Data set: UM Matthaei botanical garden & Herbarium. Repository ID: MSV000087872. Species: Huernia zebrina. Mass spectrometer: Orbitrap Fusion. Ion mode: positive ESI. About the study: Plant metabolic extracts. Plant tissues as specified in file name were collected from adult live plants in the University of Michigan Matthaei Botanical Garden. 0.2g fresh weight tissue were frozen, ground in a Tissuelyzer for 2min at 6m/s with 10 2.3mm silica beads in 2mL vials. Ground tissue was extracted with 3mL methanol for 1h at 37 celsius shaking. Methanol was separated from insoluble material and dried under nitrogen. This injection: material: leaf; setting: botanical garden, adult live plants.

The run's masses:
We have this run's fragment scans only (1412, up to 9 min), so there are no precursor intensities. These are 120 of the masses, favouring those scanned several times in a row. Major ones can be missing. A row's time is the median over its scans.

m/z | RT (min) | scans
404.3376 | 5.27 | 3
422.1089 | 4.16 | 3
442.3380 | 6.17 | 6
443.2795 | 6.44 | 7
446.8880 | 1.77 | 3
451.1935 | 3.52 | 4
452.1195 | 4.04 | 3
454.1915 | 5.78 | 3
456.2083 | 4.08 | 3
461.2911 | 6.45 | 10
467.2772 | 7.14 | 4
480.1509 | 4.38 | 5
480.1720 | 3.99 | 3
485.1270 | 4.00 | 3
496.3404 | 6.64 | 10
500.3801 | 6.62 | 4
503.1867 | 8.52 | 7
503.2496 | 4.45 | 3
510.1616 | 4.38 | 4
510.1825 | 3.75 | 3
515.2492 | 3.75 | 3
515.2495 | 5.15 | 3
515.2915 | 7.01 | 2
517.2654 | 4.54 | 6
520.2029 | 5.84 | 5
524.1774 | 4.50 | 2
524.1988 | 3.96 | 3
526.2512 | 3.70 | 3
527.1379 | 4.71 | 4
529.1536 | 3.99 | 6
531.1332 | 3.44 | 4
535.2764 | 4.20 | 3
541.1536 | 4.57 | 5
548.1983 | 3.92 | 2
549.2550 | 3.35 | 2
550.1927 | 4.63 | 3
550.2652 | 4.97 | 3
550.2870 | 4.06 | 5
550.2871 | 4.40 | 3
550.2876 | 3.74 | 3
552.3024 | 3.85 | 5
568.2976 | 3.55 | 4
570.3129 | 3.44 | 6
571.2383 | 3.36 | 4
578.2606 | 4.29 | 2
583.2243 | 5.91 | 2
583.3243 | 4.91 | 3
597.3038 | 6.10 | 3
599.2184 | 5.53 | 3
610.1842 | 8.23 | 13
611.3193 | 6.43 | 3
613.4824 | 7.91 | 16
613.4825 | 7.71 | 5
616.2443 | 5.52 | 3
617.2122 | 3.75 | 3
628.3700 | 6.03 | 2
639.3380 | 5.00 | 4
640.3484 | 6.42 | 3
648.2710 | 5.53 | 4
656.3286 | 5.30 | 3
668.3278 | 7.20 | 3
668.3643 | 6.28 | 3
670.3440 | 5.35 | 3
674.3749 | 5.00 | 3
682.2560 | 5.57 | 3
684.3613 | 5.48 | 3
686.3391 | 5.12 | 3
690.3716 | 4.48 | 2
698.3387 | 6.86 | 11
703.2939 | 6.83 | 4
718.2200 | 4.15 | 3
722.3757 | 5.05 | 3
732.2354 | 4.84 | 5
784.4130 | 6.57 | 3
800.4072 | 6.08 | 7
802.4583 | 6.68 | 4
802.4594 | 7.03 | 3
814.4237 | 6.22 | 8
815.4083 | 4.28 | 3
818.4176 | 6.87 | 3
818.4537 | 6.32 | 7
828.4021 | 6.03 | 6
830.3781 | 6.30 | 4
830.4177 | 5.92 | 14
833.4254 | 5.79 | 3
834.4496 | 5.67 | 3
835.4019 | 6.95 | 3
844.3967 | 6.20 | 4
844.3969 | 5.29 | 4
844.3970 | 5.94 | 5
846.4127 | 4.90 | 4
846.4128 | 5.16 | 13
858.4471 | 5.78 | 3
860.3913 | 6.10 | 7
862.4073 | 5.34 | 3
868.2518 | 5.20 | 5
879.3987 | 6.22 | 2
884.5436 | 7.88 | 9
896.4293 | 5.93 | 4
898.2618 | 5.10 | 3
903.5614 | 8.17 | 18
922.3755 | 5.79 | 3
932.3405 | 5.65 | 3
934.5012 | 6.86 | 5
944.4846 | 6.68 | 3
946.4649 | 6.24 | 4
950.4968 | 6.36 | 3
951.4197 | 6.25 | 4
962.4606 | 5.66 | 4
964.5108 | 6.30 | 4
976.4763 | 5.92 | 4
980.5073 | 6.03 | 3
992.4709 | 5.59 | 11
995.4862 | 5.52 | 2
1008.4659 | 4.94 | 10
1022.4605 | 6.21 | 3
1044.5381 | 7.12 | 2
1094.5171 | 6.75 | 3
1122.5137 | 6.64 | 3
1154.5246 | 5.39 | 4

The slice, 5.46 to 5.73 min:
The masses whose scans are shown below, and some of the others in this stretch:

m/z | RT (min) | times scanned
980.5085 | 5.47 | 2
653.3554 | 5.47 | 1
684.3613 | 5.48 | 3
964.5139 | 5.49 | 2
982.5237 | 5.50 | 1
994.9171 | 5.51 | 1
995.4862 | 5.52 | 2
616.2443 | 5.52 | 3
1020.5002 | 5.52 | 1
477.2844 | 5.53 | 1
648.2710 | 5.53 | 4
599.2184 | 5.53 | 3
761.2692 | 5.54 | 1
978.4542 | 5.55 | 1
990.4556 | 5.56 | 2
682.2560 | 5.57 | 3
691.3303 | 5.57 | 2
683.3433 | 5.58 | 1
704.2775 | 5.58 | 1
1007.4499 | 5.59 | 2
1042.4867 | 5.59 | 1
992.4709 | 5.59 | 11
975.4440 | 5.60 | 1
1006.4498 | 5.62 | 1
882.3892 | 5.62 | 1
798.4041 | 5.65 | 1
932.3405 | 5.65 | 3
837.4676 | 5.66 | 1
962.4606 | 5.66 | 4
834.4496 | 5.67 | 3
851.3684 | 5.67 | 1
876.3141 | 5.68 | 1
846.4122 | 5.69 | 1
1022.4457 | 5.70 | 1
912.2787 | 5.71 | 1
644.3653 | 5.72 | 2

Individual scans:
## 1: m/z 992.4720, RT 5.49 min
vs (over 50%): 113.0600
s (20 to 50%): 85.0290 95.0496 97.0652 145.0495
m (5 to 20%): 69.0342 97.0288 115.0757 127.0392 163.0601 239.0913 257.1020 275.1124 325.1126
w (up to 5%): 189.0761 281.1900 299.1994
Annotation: Tentative composition C46H74NO22+. (p = 0.74).
Peaks:
- m/z 325.1126 C12H21O10+
- m/z 275.1124 C12H19O7+
- m/z 257.1020 C12H17O6+
- m/z 239.0913 C12H15O5+
- m/z 163.0601 C6H11O5+
- m/z 115.0757 C6H11O2+
- m/z 113.0600 C6H9O2+
- m/z 97.0652 C6H9O+
- m/z 97.0288 C5H5O2+
- m/z 95.0496 C6H7O+
- m/z 85.0290 C4H5O2+
- m/z 69.0342 C4H5O+

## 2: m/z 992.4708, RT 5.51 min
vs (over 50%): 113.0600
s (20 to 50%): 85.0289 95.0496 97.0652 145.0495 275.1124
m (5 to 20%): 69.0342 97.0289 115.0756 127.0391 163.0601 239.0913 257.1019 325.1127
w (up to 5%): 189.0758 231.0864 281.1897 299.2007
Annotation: Tentative composition C46H74NO22+. (p = 0.74).
Peaks:
- m/z 325.1127 C12H21O10+
- m/z 275.1124 C12H19O7+
- m/z 257.1019 C12H17O6+
- m/z 239.0913 C12H15O5+
- m/z 163.0601 C6H11O5+
- m/z 115.0756 C6H11O2+
- m/z 113.0600 C6H9O2+
- m/z 97.0652 C6H9O+
- m/z 97.0289 C5H5O2+
- m/z 95.0496 C6H7O+
- m/z 85.0289 C4H5O2+
- m/z 69.0342 C4H5O+

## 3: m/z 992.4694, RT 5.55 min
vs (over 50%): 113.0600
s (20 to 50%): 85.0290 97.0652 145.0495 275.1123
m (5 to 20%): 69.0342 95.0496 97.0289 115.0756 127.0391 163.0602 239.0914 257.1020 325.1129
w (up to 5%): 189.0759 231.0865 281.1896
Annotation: Tentative composition C46H74NO22+. (p = 0.74).
Peaks:
- m/z 325.1129 C12H21O10+
- m/z 275.1123 C12H19O7+
- m/z 257.1020 C12H17O6+
- m/z 239.0914 C12H15O5+
- m/z 163.0602 C6H11O5+
- m/z 115.0756 C6H11O2+
- m/z 113.0600 C6H9O2+
- m/z 97.0652 C6H9O+
- m/z 97.0289 C5H5O2+
- m/z 95.0496 C6H7O+
- m/z 85.0290 C4H5O2+
- m/z 69.0342 C4H5O+

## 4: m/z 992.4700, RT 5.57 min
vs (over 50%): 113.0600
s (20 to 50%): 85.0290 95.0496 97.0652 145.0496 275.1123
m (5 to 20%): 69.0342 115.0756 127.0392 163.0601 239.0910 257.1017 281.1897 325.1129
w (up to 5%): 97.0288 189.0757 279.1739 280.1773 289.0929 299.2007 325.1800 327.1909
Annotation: Tentative composition C46H74NO22+. (p = 0.74).
Peaks:
- m/z 325.1129 C12H21O10+
- m/z 281.1897 C20H25O+
- m/z 279.1739 C20H23O+
- m/z 275.1123 C12H19O7+
- m/z 257.1017 C12H17O6+
- m/z 239.0910 C12H15O5+
- m/z 163.0601 C6H11O5+
- m/z 115.0756 C6H11O2+
- m/z 113.0600 C6H9O2+
- m/z 97.0652 C6H9O+
- m/z 97.0288 C5H5O2+
- m/z 95.0496 C6H7O+
- m/z 85.0290 C4H5O2+
- m/z 69.0342 C4H5O+

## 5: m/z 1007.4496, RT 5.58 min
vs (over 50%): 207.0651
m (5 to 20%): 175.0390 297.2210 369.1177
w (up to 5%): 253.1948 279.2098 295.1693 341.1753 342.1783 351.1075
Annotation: The ion is C50H71O21+. (p = 0.98). Likely class: Steroids and steroid derivatives.
Peaks:
- m/z 369.1177 C17H21O9+
- m/z 297.2210 C21H29O+
- m/z 279.2098 C21H27+
- m/z 207.0651 C11H11O4+
- m/z 175.0390 C10H7O3+

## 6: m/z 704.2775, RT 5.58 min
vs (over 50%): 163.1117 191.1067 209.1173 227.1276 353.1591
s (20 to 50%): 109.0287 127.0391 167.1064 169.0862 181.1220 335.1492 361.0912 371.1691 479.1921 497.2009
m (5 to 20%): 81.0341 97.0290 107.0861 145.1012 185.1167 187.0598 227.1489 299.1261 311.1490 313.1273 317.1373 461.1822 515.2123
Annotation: Tentative composition C31H46NO17+. (p = 0.63).
Peaks:
- m/z 515.2123 C24H35O12+
- m/z 497.2009 C24H33O11+
- m/z 479.1921 C24H31O10+
- m/z 461.1822 C24H29O9+
- m/z 371.1691 C18H27O8+
- m/z 361.0912 C18H17O8+
- m/z 353.1591 C18H25O7+
- m/z 335.1492 C18H23O6+
- m/z 317.1373 C18H21O5+
- m/z 313.1273 C15H21O7+
- m/z 311.1490 C16H23O6+
- m/z 227.1276 C12H19O4+
- m/z 209.1173 C12H17O3+
- m/z 191.1067 C12H15O2+
- m/z 187.0598 C8H11O5+
- m/z 185.1167 C10H17O3+
- m/z 181.1220 C11H17O2+
- m/z 169.0862 C9H13O3+
- m/z 167.1064 C10H15O2+
- m/z 163.1117 C11H15O+
- m/z 145.1012 C11H13+
- m/z 109.0287 C6H5O2+
- m/z 107.0861 C8H11+
- m/z 97.0290 C5H5O2+
- m/z 81.0341 C5H5O+

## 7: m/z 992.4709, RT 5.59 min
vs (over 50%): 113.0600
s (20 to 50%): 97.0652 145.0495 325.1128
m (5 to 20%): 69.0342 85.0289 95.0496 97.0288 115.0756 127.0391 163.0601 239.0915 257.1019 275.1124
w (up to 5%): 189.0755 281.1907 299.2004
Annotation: Tentative composition C46H74NO22+. (p = 0.74).
Peaks:
- m/z 325.1128 C12H21O10+
- m/z 275.1124 C12H19O7+
- m/z 257.1019 C12H17O6+
- m/z 239.0915 C12H15O5+
- m/z 163.0601 C6H11O5+
- m/z 115.0756 C6H11O2+
- m/z 113.0600 C6H9O2+
- m/z 97.0652 C6H9O+
- m/z 97.0288 C5H5O2+
- m/z 95.0496 C6H7O+
- m/z 85.0289 C4H5O2+
- m/z 69.0342 C4H5O+

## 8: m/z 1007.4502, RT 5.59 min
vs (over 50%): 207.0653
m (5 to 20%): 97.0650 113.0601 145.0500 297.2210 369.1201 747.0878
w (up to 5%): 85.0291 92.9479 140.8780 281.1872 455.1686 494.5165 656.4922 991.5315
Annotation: Likely formula C50H70O21 ([M+H]+, ion C50H71O21+). (p = 0.86). Likely class: Steroids and steroid derivatives.
Peaks:
- m/z 455.1686 C25H27O8+
- m/z 369.1201 C17H21O9+
- m/z 297.2210 C21H29O+
- m/z 207.0653 C11H11O4+
- m/z 113.0601 C6H9O2+
- m/z 97.0650 C6H9O+
- m/z 85.0291 C4H5O2+

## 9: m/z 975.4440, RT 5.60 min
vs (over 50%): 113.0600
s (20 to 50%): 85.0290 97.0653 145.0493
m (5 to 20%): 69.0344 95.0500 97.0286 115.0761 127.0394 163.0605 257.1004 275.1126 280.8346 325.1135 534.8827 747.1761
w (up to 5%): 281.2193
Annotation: Tentative composition C46H71O22+. (p = 0.73).
Peaks:
- m/z 325.1135 C12H21O10+
- m/z 275.1126 C12H19O7+
- m/z 163.0605 C6H11O5+
- m/z 115.0761 C6H11O2+
- m/z 113.0600 C6H9O2+
- m/z 97.0653 C6H9O+
- m/z 97.0286 C5H5O2+
- m/z 95.0500 C6H7O+
- m/z 85.0290 C4H5O2+
- m/z 69.0344 C4H5O+

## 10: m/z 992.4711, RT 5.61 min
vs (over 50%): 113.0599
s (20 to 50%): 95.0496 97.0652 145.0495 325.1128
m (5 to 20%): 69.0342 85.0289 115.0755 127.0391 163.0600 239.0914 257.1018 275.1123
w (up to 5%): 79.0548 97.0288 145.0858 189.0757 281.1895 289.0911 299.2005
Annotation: Tentative composition C46H74NO22+. (p = 0.74).
Peaks:
- m/z 325.1128 C12H21O10+
- m/z 299.2005 C20H27O2+
- m/z 275.1123 C12H19O7+
- m/z 257.1018 C12H17O6+
- m/z 239.0914 C12H15O5+
- m/z 163.0600 C6H11O5+
- m/z 115.0755 C6H11O2+
- m/z 113.0599 C6H9O2+
- m/z 97.0652 C6H9O+
- m/z 97.0288 C5H5O2+
- m/z 95.0496 C6H7O+
- m/z 85.0289 C4H5O2+
- m/z 69.0342 C4H5O+

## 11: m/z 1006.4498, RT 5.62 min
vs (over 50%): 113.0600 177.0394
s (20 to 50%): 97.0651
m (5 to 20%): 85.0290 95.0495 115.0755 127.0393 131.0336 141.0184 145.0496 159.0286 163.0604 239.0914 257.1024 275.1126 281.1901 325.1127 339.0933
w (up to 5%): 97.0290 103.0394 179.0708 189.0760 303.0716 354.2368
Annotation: By mass alone: 115.0755 C6H11O2+, 113.0600 C6H9O2+, 97.0651 C6H9O+, 95.0495 C6H7O+, 85.0290 C4H5O2+. No confident formula. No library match.

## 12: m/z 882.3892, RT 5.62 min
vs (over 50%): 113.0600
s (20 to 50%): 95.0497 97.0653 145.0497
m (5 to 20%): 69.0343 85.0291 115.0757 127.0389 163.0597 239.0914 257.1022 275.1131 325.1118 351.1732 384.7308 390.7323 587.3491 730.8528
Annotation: By mass alone: 115.0757 C6H11O2+, 113.0600 C6H9O2+, 97.0653 C6H9O+, 95.0497 C6H7O+, 85.0291 C4H5O2+, 69.0343 C4H5O+. No confident formula. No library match.

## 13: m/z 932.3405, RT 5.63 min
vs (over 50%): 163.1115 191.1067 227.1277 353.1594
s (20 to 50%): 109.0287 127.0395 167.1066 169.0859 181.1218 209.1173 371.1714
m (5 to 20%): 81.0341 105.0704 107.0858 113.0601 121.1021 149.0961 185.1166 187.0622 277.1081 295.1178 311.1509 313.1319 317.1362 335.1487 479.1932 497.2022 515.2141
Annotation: By mass alone: 121.1021 C9H13+, 113.0601 C6H9O2+, 109.0287 C6H5O2+, 107.0858 C8H11+, 105.0704 C8H9+, 81.0341 C5H5O+. No confident formula. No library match.

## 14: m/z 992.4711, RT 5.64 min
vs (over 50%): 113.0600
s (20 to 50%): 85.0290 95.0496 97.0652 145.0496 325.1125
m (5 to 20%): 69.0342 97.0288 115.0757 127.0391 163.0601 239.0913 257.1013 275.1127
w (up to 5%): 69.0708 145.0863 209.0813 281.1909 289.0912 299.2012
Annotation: Tentative composition C46H74NO22+. (p = 0.74).
Peaks:
- m/z 325.1125 C12H21O10+
- m/z 299.2012 C20H27O2+
- m/z 275.1127 C12H19O7+
- m/z 257.1013 C12H17O6+
- m/z 239.0913 C12H15O5+
- m/z 163.0601 C6H11O5+
- m/z 115.0757 C6H11O2+
- m/z 113.0600 C6H9O2+
- m/z 97.0652 C6H9O+
- m/z 97.0288 C5H5O2+
- m/z 95.0496 C6H7O+
- m/z 85.0290 C4H5O2+
- m/z 69.0342 C4H5O+

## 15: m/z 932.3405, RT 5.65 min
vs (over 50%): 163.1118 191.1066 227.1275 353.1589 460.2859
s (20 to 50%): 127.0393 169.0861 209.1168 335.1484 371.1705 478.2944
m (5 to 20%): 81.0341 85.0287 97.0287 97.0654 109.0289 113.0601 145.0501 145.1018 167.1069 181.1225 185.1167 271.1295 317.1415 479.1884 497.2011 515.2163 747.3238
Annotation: By mass alone: 145.1018 C11H13+, 113.0601 C6H9O2+, 109.0289 C6H5O2+, 97.0654 C6H9O+, 97.0287 C5H5O2+, 85.0287 C4H5O2+, 81.0341 C5H5O+. No confident formula. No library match.

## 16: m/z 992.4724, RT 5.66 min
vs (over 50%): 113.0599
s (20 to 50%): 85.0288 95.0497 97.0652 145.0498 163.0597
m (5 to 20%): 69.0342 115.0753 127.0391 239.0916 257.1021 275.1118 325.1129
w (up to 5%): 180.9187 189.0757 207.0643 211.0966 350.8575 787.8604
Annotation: Tentative composition C46H74NO22+. (p = 0.74).
Peaks:
- m/z 325.1129 C12H21O10+
- m/z 275.1118 C12H19O7+
- m/z 257.1021 C12H17O6+
- m/z 239.0916 C12H15O5+
- m/z 211.0966 C11H15O4+
- m/z 189.0757 C8H13O5+
- m/z 163.0597 C6H11O5+
- m/z 115.0753 C6H11O2+
- m/z 113.0599 C6H9O2+
- m/z 97.0652 C6H9O+
- m/z 95.0497 C6H7O+
- m/z 85.0288 C4H5O2+
- m/z 69.0342 C4H5O+

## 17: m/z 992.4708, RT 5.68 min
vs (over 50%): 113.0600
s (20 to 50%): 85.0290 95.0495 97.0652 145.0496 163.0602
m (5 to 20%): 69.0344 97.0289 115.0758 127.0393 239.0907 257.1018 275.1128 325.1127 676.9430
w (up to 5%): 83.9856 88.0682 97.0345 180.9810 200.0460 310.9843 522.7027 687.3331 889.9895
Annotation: Tentative composition C46H74NO22+. (p = 0.74).
Peaks:
- m/z 325.1127 C12H21O10+
- m/z 275.1128 C12H19O7+
- m/z 257.1018 C12H17O6+
- m/z 239.0907 C12H15O5+
- m/z 163.0602 C6H11O5+
- m/z 115.0758 C6H11O2+
- m/z 113.0600 C6H9O2+
- m/z 97.0652 C6H9O+
- m/z 97.0289 C5H5O2+
- m/z 95.0495 C6H7O+
- m/z 85.0290 C4H5O2+
- m/z 69.0344 C4H5O+

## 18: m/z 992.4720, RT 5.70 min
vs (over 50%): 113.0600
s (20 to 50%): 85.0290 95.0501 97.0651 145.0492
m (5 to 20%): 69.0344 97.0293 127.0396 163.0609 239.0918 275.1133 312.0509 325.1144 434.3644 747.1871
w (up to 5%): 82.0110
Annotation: Tentative composition C46H74NO22+. (p = 0.74).
Peaks:
- m/z 434.3644 C27H48NO3+
- m/z 325.1144 C12H21O10+
- m/z 312.0509 C16H10NO6+
- m/z 275.1133 C12H19O7+
- m/z 239.0918 C12H15O5+
- m/z 163.0609 C6H11O5+
- m/z 113.0600 C6H9O2+
- m/z 97.0651 C6H9O+
- m/z 97.0293 C5H5O2+
- m/z 95.0501 C6H7O+
- m/z 85.0290 C4H5O2+
- m/z 69.0344 C4H5O+

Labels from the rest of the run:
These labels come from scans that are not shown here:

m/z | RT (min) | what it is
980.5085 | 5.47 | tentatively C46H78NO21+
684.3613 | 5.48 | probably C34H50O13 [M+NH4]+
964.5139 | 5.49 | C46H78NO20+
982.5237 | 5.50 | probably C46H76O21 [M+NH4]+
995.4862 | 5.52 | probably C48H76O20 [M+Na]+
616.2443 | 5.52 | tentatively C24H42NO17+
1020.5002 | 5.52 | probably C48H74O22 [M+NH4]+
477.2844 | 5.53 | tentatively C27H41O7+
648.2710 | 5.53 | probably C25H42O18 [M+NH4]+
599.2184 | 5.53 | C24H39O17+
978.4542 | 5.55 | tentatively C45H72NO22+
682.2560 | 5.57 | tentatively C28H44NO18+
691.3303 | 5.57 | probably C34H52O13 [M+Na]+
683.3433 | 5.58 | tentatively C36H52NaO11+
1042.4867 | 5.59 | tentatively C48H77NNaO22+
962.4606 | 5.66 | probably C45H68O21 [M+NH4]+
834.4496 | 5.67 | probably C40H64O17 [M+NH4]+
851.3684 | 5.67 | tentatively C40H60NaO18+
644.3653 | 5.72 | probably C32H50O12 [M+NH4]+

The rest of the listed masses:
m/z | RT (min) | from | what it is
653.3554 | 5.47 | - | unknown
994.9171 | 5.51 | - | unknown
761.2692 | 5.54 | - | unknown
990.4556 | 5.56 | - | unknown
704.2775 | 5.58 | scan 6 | tentatively C31H46NO17+
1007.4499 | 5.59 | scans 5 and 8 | probably C50H70O21 [M+H]+
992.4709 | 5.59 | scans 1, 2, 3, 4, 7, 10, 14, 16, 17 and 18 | tentatively C46H74NO22+
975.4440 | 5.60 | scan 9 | tentatively C46H71O22+
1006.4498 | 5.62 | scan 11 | unknown
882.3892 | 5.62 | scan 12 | unknown
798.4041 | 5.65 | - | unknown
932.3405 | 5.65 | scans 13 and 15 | unknown
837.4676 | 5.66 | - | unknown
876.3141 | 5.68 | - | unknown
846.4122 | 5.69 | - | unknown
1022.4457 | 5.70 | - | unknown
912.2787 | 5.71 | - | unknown